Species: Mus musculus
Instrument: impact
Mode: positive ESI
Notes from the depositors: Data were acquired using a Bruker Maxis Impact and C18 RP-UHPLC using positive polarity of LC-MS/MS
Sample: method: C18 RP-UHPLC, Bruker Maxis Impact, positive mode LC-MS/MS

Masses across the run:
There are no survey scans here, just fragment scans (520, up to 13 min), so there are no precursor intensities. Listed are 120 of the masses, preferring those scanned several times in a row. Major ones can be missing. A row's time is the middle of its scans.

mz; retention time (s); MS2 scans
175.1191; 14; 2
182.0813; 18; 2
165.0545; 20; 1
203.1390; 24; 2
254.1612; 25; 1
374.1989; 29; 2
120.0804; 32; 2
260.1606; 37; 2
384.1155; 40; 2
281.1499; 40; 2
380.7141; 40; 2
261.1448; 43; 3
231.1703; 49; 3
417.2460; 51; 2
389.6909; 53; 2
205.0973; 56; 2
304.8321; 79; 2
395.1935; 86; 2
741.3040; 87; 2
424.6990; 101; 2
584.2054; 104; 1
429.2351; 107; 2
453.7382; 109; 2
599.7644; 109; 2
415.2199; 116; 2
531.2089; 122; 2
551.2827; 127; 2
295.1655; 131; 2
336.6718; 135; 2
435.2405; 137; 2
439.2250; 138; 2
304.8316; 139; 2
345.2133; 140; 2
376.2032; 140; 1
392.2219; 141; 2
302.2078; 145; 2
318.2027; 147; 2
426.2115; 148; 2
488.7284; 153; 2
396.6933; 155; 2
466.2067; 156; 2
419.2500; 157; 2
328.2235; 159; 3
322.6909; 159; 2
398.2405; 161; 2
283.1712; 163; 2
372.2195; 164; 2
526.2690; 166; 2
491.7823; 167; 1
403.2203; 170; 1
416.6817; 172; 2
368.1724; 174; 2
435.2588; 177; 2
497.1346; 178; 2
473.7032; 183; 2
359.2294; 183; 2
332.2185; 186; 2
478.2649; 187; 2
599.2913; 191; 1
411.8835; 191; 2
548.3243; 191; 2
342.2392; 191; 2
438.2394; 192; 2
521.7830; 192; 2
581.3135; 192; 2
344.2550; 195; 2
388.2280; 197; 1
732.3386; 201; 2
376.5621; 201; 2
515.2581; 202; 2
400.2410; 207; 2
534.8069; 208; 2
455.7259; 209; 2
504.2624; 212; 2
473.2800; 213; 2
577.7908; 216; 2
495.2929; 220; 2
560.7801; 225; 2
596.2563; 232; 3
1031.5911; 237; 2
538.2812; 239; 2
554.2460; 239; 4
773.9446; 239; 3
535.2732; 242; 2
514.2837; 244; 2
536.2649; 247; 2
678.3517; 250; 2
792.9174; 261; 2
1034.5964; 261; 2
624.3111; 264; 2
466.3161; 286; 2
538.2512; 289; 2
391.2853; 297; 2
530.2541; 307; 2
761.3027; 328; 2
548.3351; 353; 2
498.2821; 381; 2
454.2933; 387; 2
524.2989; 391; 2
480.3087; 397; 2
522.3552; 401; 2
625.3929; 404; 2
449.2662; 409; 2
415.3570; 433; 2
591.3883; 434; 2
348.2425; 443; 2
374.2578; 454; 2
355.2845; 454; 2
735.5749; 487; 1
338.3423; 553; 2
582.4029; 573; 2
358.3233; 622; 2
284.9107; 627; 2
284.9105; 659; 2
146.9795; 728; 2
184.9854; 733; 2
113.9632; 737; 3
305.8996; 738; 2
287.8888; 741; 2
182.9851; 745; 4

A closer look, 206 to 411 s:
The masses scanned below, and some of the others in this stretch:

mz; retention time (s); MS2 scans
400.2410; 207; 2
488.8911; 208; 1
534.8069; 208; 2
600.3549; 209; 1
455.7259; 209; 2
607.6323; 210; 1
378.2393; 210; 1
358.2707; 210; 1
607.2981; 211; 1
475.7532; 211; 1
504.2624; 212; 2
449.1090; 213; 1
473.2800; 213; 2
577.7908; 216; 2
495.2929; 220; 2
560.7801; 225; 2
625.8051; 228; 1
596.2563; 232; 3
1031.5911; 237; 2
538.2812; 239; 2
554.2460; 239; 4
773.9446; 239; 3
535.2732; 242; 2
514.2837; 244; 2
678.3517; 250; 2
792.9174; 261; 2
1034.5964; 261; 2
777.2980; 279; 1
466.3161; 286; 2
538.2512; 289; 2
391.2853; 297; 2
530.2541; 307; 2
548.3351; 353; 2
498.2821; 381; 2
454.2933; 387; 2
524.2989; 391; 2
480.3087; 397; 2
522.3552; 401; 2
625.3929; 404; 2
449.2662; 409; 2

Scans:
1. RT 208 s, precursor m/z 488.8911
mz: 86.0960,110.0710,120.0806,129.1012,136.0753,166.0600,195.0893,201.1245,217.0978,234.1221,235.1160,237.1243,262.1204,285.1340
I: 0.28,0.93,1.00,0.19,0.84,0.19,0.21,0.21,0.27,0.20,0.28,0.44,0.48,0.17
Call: Low-mass fragments fit 166.0600 C7H8N3O2+, 136.0753 C8H10NO+, 110.0710 C5H8N3+, 86.0960 C5H12N+. Formula: undetermined. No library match.

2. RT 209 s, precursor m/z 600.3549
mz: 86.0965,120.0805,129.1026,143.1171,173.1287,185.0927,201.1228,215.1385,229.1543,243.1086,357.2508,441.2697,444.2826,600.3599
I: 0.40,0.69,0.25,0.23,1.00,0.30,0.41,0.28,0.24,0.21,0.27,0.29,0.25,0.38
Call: Low-mass fragments fit 86.0965 C5H12N+. Formula: undetermined. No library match.

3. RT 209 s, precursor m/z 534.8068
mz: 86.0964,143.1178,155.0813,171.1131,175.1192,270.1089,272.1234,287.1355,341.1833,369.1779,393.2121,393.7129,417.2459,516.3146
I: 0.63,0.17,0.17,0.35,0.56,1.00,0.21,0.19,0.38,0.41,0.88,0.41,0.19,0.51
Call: Low-mass fragments fit 155.0813 C7H11N2O2+, 143.1178 C7H15N2O+, 86.0964 C5H12N+. Formula: undetermined. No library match.

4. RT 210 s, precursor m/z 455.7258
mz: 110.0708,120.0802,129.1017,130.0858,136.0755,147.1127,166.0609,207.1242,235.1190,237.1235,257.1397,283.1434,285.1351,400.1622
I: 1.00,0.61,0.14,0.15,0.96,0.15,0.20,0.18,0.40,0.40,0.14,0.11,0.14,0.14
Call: Low-mass fragments fit 147.1127 C6H15N2O2+, 136.0755 C8H10NO+, 130.0858 C6H12NO2+, 110.0708 C5H8N3+. Formula: undetermined. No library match.

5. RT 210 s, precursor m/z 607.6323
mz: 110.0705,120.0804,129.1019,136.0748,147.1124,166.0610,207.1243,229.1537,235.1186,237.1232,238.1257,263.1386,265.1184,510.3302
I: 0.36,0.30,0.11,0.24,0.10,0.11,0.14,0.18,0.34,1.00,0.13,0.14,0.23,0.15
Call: Low-mass fragments fit 147.1124 C6H15N2O2+, 110.0705 C5H8N3+. Formula: undetermined. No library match.

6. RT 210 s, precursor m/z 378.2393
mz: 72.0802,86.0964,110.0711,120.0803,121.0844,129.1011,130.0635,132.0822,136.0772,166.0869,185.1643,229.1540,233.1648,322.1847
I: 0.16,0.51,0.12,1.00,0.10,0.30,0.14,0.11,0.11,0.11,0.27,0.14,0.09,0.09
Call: [M+H]+ of C20H31N3O4; a weak lead is Val-Phe-Ile, CCC(C)C(NC(=O)C(Cc1ccccc1)NC(=O)C(N)C(C)C)C(=O)O or something close to it. (p = 0.51).
Peak formulas, by exact mass:
72.0802 C4H10N+
86.0964 C5H12N+
110.0711 C5H8N3+
185.1643 C10H21N2O+
229.1540 C11H21N2O3+
233.1648 C14H21N2O+

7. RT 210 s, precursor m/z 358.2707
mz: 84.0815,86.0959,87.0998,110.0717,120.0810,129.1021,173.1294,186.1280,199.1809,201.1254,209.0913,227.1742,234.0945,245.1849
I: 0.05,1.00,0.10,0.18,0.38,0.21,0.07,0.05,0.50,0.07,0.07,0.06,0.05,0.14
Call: C18H36N3O4+; most likely C18H35N3O4 as [M+H]+. No structure assigned. (p = 0.98).
Chance of each structure for C18H35N3O4 [M+H]+:
Leu-leu-leu, CC(C)CC(N)C(=O)NC(CC(C)C)C(=O)NC(CC(C)C)C(=O)O (0.13)
Leu-Leu-Ile, CCC(C)C(NC(=O)C(CC(C)C)NC(=O)C(N)CC(C)C)C(=O)O (0.04)
Ile-Ile-Ile, CCC(C)C(N)C(=O)NC(C(=O)NC(C(=O)O)C(C)CC)C(C)CC (0.03)
not listed (0.80)
Peak formulas, by exact mass:
84.0815 C5H10N+
86.0959 C5H12N+
110.0717 C5H8N3+
186.1280 C13H16N+
199.1809 C11H23N2O+
227.1742 C12H23N2O2+
245.1849 C12H25N2O3+

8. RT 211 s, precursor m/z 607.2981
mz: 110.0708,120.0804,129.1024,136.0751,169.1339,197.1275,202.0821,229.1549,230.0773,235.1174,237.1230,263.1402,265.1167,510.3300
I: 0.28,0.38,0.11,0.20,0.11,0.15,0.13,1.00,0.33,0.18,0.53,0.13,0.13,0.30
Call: Low-mass fragments fit 136.0751 C8H10NO+, 110.0708 C5H8N3+. Formula: undetermined. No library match.

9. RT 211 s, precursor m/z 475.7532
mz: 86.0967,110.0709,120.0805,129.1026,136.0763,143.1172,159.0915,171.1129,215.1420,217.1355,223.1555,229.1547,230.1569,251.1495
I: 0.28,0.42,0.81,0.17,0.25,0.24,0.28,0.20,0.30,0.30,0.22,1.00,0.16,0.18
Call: Low-mass fragments fit 159.0915 C10H11N2+, 143.1172 C7H15N2O+, 110.0709 C5H8N3+, 86.0967 C5H12N+. Formula: undetermined. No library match.

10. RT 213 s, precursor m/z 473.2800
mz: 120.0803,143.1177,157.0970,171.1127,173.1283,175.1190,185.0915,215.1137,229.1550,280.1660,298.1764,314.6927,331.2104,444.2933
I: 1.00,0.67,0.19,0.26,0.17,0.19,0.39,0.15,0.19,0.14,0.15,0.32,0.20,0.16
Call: C22H41N4O5S+; most likely C22H40N4O5S as [M+H]+. No structure assigned. This scan alone may not settle the call. (p = 0.80).
Peak formulas, by exact mass:
143.1177 C7H15N2O+
157.0970 C7H13N2O2+
171.1127 C8H15N2O2+
173.1283 C8H17N2O2+
175.1190 C6H15N4O2+
185.0915 C8H13N2O3+
215.1137 C8H15N4O3+
229.1550 C11H21N2O3+
280.1660 C16H24O4+•

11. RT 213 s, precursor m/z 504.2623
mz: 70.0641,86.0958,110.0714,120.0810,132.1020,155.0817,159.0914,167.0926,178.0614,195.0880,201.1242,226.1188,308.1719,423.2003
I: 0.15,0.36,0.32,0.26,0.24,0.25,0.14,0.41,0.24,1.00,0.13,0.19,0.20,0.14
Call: Low-mass fragments fit 159.0914 C10H11N2+, 132.1020 C6H14NO2+, 86.0958 C5H12N+. Formula: undetermined. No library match.

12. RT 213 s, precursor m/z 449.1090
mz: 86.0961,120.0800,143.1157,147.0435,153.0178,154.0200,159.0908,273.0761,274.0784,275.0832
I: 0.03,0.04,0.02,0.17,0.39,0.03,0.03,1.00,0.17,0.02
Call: The ion is C21H21O11+. (p = 0.98). Class: Flavonoids.
Peak formulas, by exact mass:
147.0435 C9H7O2+
153.0178 C7H5O4+
273.0761 C15H13O5+

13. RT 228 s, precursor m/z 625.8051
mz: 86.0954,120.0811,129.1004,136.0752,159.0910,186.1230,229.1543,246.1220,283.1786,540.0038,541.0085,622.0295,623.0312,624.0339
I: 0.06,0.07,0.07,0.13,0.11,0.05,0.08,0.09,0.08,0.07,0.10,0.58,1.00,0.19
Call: Low-mass fragments fit 159.0910 C10H11N2+, 136.0752 C8H10NO+. Formula: undetermined. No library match.

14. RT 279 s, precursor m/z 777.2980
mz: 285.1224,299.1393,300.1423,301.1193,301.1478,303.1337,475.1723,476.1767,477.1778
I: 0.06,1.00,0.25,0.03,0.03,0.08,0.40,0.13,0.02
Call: C39H45N4O13+; most likely C39H44N4O13 as [M+H]+. No structure assigned. (p = 0.76).
Peak formulas, by exact mass:
285.1224 C16H17N2O3+
299.1393 C17H19N2O3+
303.1337 C16H19N2O4+

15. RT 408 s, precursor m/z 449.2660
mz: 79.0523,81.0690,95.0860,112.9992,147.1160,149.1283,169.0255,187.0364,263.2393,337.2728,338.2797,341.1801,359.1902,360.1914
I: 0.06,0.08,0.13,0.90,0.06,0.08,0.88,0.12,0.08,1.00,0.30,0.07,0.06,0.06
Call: C22H42O7P+; most likely C22H41O7P as [M+H]+. No structure assigned. (p = 0.94).
Chance of each structure for C22H41O7P [M+H]+:
CCCCCC=CCC=CCCCCCCCC(=O)OCC(O)COP(=O)(O)OC (0.44)
CCCCCC=CCC=CCCCCCCCC(=O)OC(CO)COP(=O)(O)OC (in silico) (0.05)
not listed (0.51)
Peak formulas, by exact mass:
81.0690 C6H9+
95.0860 C7H11+
112.9992 CH6O4P+
147.1160 C11H15+
169.0255 C4H10O5P+
187.0364 C4H12O6P+
337.2728 C21H37O3+

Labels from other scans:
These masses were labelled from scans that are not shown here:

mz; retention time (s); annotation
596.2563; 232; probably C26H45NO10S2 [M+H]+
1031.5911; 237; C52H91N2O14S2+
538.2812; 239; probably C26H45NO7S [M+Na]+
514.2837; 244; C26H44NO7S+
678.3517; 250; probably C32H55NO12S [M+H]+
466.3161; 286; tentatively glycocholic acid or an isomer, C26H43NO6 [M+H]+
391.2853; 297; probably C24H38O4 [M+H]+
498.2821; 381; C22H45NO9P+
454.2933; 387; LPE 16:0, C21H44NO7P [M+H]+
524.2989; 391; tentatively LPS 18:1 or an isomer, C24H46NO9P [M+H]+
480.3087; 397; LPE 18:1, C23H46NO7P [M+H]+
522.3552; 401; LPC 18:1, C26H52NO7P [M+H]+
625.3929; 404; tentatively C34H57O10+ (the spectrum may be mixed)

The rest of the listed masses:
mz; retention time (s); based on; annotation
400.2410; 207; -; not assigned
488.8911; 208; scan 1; not assigned
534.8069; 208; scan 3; not assigned
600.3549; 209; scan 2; not assigned
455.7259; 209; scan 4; not assigned
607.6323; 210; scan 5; not assigned
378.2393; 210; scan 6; tentatively Val-Phe-Ile or an isomer, C20H31N3O4 [M+H]+
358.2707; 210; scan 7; probably C18H35N3O4 [M+H]+
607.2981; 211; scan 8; not assigned
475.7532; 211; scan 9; not assigned
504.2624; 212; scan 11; not assigned
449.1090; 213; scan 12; C21H21O11+
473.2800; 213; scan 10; probably C22H40N4O5S [M+H]+
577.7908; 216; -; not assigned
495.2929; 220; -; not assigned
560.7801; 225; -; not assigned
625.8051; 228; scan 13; not assigned
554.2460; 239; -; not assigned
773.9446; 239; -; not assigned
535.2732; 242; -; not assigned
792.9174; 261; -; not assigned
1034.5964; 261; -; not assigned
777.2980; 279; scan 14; probably C39H44N4O13 [M+H]+
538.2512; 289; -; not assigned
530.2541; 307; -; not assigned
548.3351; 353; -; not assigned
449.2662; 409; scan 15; probably C22H41O7P [M+H]+